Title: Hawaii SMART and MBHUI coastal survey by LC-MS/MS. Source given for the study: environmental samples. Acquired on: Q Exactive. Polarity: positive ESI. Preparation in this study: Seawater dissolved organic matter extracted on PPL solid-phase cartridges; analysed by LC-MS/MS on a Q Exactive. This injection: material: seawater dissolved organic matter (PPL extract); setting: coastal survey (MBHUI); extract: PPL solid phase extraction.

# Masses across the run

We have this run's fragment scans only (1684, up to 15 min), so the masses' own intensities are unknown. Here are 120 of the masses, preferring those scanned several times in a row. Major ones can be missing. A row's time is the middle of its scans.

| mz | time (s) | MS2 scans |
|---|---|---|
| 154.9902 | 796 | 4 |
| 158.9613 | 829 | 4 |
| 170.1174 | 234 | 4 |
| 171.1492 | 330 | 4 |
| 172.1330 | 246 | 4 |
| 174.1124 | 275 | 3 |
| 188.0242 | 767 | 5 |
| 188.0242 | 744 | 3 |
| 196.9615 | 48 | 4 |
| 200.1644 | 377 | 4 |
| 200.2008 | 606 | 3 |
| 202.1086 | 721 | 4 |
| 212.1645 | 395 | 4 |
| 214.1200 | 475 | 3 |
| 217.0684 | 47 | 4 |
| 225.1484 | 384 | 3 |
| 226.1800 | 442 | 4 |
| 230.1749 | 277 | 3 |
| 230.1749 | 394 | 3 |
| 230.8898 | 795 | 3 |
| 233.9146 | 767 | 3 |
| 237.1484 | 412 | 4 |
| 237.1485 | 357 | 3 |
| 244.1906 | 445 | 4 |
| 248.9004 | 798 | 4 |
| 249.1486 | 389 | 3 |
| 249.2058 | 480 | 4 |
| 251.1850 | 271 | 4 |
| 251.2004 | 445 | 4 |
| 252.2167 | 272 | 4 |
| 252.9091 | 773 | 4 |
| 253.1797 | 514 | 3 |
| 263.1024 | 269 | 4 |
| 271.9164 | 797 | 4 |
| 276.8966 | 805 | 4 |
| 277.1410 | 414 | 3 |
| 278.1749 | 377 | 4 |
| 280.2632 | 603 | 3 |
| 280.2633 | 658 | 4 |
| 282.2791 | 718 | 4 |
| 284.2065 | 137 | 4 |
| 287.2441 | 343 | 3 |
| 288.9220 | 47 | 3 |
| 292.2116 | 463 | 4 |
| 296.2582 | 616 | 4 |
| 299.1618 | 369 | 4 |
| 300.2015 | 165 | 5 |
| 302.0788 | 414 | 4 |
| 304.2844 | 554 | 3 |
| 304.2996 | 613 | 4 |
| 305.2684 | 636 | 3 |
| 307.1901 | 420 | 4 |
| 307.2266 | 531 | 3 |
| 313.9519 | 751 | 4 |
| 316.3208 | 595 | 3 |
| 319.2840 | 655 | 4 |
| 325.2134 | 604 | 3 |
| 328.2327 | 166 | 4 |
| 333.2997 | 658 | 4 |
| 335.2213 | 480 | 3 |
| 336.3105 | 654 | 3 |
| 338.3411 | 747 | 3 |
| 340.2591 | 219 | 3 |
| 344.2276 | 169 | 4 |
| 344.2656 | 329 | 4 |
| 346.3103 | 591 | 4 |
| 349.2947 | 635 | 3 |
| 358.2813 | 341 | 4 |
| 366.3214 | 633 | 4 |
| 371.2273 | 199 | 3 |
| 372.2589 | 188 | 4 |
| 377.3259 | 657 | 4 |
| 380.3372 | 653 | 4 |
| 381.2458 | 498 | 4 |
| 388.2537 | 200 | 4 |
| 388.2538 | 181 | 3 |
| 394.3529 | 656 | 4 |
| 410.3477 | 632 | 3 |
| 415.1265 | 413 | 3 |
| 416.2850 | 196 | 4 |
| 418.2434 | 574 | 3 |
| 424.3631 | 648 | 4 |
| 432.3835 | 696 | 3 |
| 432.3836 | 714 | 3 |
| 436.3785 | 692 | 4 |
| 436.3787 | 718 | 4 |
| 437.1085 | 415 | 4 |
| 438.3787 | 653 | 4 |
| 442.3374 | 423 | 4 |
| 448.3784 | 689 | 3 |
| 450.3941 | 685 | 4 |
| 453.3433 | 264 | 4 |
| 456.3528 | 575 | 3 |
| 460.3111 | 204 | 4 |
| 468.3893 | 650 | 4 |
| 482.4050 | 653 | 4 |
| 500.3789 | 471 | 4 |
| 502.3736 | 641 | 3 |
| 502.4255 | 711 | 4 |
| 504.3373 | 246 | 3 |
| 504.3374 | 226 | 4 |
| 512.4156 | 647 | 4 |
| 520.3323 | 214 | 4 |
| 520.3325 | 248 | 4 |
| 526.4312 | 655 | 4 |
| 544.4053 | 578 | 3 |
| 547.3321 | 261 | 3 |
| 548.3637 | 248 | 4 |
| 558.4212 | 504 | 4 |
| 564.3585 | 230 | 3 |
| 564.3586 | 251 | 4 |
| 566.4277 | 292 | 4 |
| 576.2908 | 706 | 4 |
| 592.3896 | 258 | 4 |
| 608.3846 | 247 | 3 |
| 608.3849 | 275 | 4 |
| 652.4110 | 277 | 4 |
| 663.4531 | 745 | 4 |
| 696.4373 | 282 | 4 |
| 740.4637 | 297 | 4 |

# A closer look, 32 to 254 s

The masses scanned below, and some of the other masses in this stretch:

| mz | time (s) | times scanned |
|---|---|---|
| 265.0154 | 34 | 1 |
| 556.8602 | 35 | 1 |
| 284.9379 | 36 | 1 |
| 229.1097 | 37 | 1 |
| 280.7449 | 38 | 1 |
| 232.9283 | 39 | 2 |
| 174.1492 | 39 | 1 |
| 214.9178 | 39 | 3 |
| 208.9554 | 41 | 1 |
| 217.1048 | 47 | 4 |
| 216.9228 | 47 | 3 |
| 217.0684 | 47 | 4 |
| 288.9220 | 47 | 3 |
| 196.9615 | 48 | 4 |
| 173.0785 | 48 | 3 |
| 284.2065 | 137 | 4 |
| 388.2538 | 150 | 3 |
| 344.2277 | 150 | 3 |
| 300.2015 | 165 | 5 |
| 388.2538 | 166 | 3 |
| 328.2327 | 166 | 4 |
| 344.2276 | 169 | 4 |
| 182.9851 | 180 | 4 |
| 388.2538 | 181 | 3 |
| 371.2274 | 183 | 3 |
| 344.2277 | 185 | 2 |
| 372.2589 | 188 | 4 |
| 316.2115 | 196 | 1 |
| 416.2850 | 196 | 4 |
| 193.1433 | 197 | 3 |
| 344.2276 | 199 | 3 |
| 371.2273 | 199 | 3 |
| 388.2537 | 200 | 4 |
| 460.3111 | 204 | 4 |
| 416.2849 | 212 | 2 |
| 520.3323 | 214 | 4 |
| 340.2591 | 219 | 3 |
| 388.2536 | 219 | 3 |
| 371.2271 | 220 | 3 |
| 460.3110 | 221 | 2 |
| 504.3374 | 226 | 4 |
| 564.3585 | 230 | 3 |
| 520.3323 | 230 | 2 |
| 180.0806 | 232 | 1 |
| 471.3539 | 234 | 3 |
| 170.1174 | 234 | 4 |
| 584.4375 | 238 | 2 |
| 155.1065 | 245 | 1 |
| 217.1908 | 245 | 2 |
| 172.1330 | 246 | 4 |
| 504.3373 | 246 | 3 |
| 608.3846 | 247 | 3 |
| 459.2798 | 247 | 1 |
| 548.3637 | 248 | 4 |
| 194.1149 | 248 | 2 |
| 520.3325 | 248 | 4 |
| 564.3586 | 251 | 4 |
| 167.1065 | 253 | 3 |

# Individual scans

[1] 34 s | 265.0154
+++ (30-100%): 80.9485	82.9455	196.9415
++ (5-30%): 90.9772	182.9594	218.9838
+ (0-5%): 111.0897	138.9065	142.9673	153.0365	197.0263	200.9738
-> Reads as inorganic or metal-containing ion.

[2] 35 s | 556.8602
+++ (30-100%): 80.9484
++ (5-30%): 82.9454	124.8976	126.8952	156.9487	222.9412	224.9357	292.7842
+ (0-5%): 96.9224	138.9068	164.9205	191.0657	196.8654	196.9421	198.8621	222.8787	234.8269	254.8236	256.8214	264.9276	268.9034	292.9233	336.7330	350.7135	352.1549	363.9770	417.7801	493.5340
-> Reads as inorganic or metal-containing ion.

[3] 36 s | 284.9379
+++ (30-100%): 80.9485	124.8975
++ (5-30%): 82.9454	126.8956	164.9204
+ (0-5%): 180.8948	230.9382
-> Reads as inorganic or metal-containing ion.

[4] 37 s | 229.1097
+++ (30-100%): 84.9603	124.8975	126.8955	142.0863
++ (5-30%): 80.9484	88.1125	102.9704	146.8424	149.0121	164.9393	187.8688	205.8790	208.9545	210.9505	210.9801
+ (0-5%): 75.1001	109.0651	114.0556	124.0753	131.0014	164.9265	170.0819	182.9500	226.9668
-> Low-mass fragments fit 88.1125 C5H14N+. No confident formula. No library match.

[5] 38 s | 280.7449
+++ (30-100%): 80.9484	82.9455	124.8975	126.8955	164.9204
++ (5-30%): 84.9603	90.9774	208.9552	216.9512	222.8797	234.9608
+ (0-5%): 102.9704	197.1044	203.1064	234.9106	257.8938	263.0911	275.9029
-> Reads as inorganic or metal-containing ion.

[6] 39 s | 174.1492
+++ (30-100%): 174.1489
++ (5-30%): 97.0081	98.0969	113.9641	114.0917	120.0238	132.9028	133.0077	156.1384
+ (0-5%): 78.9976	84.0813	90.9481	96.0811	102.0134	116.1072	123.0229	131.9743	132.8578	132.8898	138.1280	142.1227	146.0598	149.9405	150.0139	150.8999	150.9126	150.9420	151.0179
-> The ion is C9H20NO2+.

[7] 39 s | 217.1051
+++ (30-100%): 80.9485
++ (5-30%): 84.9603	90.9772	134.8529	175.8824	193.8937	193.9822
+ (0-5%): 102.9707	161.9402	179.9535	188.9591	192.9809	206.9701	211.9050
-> Reads as inorganic or metal-containing ion.

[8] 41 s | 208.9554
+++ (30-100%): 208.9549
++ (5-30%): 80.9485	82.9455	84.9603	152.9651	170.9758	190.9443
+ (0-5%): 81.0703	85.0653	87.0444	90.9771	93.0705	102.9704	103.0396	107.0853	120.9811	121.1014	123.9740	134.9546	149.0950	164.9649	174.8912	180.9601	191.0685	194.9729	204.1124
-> Reads as inorganic or metal-containing ion.

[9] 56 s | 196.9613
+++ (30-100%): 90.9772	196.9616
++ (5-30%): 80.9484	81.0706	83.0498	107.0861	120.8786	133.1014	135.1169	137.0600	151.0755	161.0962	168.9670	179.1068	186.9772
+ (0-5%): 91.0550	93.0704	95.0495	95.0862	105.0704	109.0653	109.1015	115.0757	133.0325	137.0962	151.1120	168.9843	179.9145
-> No confident formula. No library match.

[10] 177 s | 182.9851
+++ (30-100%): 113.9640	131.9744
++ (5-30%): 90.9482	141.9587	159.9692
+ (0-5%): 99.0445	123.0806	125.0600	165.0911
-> Reads as inorganic or metal-containing ion.

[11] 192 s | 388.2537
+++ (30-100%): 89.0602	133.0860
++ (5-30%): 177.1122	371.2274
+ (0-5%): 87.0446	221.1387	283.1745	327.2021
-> Best structure, with high confidence: Octaethylene glycol, OCCOCCOCCOCCOCCOCCOCCOCCO (C16H34O9, [M+NH4]+). Likely class: Organooxygen compounds.
Assigned peaks: m/z 177.1122 C8H17O4+ (*CCOCCOCCOCCO); m/z 133.0860 C6H13O3+ (*CCOCCOCCO); m/z 89.0602 C4H9O2+ (*CCOCCO); m/z 87.0446 C4H7O2+
Possible structures for C16H34O9 [M+NH4]+ (probability): Octaethylene glycol, OCCOCCOCCOCCOCCOCCOCCOCCO: 91%; something else: 9%

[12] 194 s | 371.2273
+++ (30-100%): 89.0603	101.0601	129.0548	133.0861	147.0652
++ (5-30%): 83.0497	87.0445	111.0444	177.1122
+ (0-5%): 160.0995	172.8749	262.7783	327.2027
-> Appears at about the same time as scan 11, and the two masses fit one molecule, C16H34O9, as [M+NH4]+ there and [M+H]+ here. The ion is then C16H35O9+.
Assigned peaks: m/z 177.1122 C8H17O4+ loss of C8H18O5; m/z 147.0652 C6H11O4+; m/z 133.0861 C6H13O3+; m/z 129.0548 C6H9O3+; m/z 111.0444 C6H7O2+; m/z 101.0601 C5H9O2+; m/z 89.0603 C4H9O2+; m/z 87.0445 C4H7O2+; m/z 83.0497 C5H7O+

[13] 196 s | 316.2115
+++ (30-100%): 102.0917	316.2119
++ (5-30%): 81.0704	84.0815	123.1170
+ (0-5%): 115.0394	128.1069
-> C16H30NO5+; most likely C16H29NO5 as [M+H]+. No structure assigned. Likely class: Fatty Acyls.
Assigned peaks: m/z 316.2119 C16H30NO5+ (precursor); m/z 123.1170 C9H15+ loss of C7H15NO5; m/z 102.0917 C5H12NO+; m/z 84.0815 C5H10N+; m/z 81.0704 C6H9+
Possible structures for C16H29NO5 [M+H]+ (probability): COC(=O)CCC(=O)OCCN1C(C)(C)CC(O)CC1(C)C: 11%; CC1(C)CC(OC(=O)CCCC(=O)O)CC(C)(C)N1CCO (in silico): 3%; COC(=O)CCC(=O)OC1CC(C)(C)N(CCO)C(C)(C)C1 (in silico): 3%; something else: 83%

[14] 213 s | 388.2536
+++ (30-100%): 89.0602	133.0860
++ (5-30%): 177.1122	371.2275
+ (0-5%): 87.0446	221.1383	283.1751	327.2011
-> Best structure, with high confidence: Octaethylene glycol, OCCOCCOCCOCCOCCOCCOCCOCCO (C16H34O9, [M+NH4]+). Likely class: Organooxygen compounds.
Assigned peaks: m/z 177.1122 C8H17O4+ (*CCOCCOCCOCCO); m/z 133.0860 C6H13O3+ (*CCOCCOCCO); m/z 89.0602 C4H9O2+ (*CCOCCO)
Possible structures for C16H34O9 [M+NH4]+ (probability): Octaethylene glycol, OCCOCCOCCOCCOCCOCCOCCOCCO: 91%; something else: 9%

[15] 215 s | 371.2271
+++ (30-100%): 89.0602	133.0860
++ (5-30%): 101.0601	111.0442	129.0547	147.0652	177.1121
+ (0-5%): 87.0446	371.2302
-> Comes out with scan 14, and the two masses fit one molecule, C16H34O9, as [M+NH4]+ there and [M+H]+ here. So this ion is probably C16H35O9+.
Assigned peaks: m/z 371.2302 C16H35O9+ (precursor); m/z 177.1121 C8H17O4+ loss of C8H18O5; m/z 147.0652 C6H11O4+; m/z 133.0860 C6H13O3+; m/z 129.0547 C6H9O3+; m/z 111.0442 C6H7O2+; m/z 101.0601 C5H9O2+; m/z 89.0602 C4H9O2+

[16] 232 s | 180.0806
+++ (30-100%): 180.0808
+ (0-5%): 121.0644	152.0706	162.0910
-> Best ion formula, uncertain: C13H10N+.

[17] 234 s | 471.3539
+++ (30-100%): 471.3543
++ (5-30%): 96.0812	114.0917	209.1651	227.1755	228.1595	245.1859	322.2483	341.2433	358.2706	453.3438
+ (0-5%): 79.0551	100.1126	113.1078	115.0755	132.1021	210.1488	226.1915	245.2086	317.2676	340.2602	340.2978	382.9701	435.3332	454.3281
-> The ion is C24H47N4O5+. Likely class: Fatty Acyls.
Assigned peaks: m/z 471.3543 C24H47N4O5+ (precursor); m/z 454.3281 C24H44N3O5+ loss of NH3; m/z 453.3438 C24H45N4O4+ loss of H2O; m/z 435.3332 C24H43N4O3+ loss of 2 H2O; m/z 358.2706 C18H36N3O4+ loss of C6H11NO; m/z 340.2602 C18H34N3O3+ loss of C6H13NO2; m/z 245.1859 C12H25N2O3+; m/z 228.1595 C12H22NO3+; m/z 227.1755 C12H23N2O2+; m/z 226.1915 C12H24N3O+; m/z 210.1488 C12H20NO2+; m/z 209.1651 C12H21N2O+; m/z 132.1021 C6H14NO2+; m/z 114.0917 C6H12NO+; m/z 113.1078 C6H13N2+; m/z 100.1126 C6H14N+; m/z 96.0812 C6H10N+

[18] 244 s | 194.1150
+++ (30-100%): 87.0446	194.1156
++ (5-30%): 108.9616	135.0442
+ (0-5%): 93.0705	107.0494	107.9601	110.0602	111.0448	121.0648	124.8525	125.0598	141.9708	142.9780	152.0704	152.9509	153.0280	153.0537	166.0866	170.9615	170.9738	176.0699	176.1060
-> The ion is C9H17NNaO2+. This ion alone may not settle the call.
Assigned peaks: m/z 194.1156 C9H17NNaO2+ (precursor); m/z 110.0602 C6H8NO+; m/z 87.0446 C4H7O2+ loss of C5H10NNa

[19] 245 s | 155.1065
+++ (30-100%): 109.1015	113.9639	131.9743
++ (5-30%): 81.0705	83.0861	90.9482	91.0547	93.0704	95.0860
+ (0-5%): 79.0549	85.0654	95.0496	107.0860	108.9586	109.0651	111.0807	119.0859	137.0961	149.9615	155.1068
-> C9H15O2+; most likely C9H14O2 as [M+H]+. No structure assigned. Much of the strong signal is not assigned to this ion.

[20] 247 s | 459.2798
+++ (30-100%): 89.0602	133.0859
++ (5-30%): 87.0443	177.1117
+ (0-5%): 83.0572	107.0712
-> Best structure, with high confidence: decaethylene glycol, OCCOCCOCCOCCOCCOCCOCCOCCOCCOCCO (C20H42O11, [M+H]+). Likely class: Organooxygen compounds.
Assigned peaks: m/z 177.1117 C8H17O4+ (*CCOCCOCCOCCO); m/z 133.0859 C6H13O3+ (*CCOCCOCCO); m/z 89.0602 C4H9O2+ (*CCOCCO); m/z 87.0443 C4H7O2+
Possible structures for C20H42O11 [M+H]+ (probability): decaethylene glycol, OCCOCCOCCOCCOCCOCCOCCOCCOCCOCCO: 92%; something else: 8%

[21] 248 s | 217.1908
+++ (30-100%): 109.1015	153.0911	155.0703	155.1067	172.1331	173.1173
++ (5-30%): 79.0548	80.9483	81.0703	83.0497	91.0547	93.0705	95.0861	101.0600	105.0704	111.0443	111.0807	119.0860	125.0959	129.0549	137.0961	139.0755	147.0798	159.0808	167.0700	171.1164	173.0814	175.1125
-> Possibly a dimer of the ion at 109.1015. Precursor loses C2H7N to 172.1331. Low-mass fragments fit 101.0600 C5H9O2+. No confident formula. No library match.

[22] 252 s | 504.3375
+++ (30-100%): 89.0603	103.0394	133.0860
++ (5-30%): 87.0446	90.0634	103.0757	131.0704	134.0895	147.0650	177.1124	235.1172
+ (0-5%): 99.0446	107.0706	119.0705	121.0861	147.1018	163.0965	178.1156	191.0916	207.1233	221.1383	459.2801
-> C22H50NO11+; most likely C22H46O11 as [M+NH4]+. No structure assigned. Likely class: Organooxygen compounds.
Assigned peaks: m/z 459.2801 C20H43O11+ loss of C2H7N; m/z 177.1124 C8H17O4+; m/z 147.0650 C6H11O4+; m/z 133.0860 C6H13O3+; m/z 131.0704 C6H11O3+; m/z 103.0757 C5H11O2+; m/z 103.0394 C4H7O3+; m/z 89.0603 C4H9O2+; m/z 87.0446 C4H7O2+

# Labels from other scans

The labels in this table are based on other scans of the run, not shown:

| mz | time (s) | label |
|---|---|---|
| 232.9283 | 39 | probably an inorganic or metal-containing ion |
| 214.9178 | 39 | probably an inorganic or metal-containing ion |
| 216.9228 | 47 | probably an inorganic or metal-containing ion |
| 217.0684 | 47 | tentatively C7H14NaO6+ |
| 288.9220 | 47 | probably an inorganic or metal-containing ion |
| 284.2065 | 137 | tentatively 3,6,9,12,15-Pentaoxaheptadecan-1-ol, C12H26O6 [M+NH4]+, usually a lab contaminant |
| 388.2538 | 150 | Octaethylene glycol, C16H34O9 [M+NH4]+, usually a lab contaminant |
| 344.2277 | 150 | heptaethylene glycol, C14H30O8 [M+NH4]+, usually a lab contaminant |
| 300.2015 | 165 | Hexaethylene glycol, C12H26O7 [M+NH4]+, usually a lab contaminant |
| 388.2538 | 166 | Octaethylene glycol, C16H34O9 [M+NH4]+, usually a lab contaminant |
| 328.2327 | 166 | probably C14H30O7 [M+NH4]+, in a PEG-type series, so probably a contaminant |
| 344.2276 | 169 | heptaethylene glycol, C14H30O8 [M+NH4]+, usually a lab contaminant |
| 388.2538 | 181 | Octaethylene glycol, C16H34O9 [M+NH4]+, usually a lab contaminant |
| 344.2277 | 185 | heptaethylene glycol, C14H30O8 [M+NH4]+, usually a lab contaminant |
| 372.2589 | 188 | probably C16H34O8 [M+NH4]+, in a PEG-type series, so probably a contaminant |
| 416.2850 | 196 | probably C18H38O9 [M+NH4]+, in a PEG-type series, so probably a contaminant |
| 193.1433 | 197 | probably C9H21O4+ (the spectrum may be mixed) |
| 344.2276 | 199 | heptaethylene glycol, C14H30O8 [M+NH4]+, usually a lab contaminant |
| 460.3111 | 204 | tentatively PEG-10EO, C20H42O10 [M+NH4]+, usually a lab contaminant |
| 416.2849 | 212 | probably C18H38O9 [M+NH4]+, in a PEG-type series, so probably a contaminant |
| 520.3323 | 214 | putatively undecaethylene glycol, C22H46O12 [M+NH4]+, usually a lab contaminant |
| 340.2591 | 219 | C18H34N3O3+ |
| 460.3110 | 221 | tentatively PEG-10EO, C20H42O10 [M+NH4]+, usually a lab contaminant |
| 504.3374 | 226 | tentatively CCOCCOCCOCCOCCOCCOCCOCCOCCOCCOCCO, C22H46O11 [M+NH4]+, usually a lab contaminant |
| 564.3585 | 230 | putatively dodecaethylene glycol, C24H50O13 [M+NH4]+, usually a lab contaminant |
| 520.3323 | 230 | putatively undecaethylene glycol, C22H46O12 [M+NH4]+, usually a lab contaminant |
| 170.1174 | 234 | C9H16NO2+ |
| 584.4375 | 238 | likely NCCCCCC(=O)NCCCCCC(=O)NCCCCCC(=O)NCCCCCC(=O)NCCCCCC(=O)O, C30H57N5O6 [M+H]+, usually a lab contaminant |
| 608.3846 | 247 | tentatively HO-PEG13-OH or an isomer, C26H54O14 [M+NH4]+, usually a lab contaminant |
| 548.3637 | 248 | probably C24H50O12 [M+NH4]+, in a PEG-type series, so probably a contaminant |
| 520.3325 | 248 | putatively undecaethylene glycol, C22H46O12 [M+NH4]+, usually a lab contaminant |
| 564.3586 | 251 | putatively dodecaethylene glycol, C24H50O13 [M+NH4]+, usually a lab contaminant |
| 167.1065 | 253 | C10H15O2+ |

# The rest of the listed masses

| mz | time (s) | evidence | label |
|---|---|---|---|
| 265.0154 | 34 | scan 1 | probably an inorganic or metal-containing ion |
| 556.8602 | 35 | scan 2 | probably an inorganic or metal-containing ion |
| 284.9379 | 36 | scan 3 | probably an inorganic or metal-containing ion |
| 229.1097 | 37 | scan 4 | unknown |
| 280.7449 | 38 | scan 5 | probably an inorganic or metal-containing ion |
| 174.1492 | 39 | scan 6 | probably C9H20NO2+ |
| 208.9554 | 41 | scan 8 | probably an inorganic or metal-containing ion |
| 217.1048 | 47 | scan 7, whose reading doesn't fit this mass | unknown |
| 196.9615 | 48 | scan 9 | unknown |
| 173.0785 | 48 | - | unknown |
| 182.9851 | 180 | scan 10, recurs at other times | probably an inorganic or metal-containing ion (perhaps background, or a peak's tail) |
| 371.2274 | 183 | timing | probably [M+H]+ of the molecule that gives 388.2538 (Octaethylene glycol), usually a lab contaminant |
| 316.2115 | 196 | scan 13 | probably C16H29NO5 [M+H]+ |
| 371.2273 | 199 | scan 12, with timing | probably [M+H]+ of the molecule that gives 388.2537 (Octaethylene glycol), usually a lab contaminant |
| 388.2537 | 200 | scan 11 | Octaethylene glycol, C16H34O9 [M+NH4]+, usually a lab contaminant |
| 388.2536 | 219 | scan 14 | Octaethylene glycol, C16H34O9 [M+NH4]+, usually a lab contaminant |
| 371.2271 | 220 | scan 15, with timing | probably [M+H]+ of the molecule that gives 388.2536 (Octaethylene glycol), usually a lab contaminant |
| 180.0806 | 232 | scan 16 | tentatively C13H10N+ |
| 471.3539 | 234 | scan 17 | C24H47N4O5+ |
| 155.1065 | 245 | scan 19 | probably C9H14O2 [M+H]+ (the spectrum may be mixed) |
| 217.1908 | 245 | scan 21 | unknown |
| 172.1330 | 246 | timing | probably [M+NH4]+ of the molecule that gives 155.1065 (C9H14O2) |
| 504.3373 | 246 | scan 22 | probably C22H46O11 [M+NH4]+, in a PEG-type series, so probably a contaminant |
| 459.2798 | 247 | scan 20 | decaethylene glycol, C20H42O11 [M+H]+, usually a lab contaminant |
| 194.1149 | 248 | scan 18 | probably C9H17NNaO2+ |

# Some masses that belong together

- At 181 s, 2 masses probably come from one molecule, Octaethylene glycol (C16H34O9), usually a lab contaminant: 388.2538 [M+NH4]+ and 371.2274 [M+H]+.
- At 200 s, 2 masses probably come from one molecule, Octaethylene glycol (C16H34O9), usually a lab contaminant: 388.2537 [M+NH4]+ and 371.2273 [M+H]+.
- At 219 s, 2 masses probably come from one molecule, Octaethylene glycol (C16H34O9), usually a lab contaminant: 388.2536 [M+NH4]+ and 371.2271 [M+H]+.
- At 245 s, 2 masses probably come from one molecule, C9H14O2: 155.1065 [M+H]+ and 172.1330 [M+NH4]+.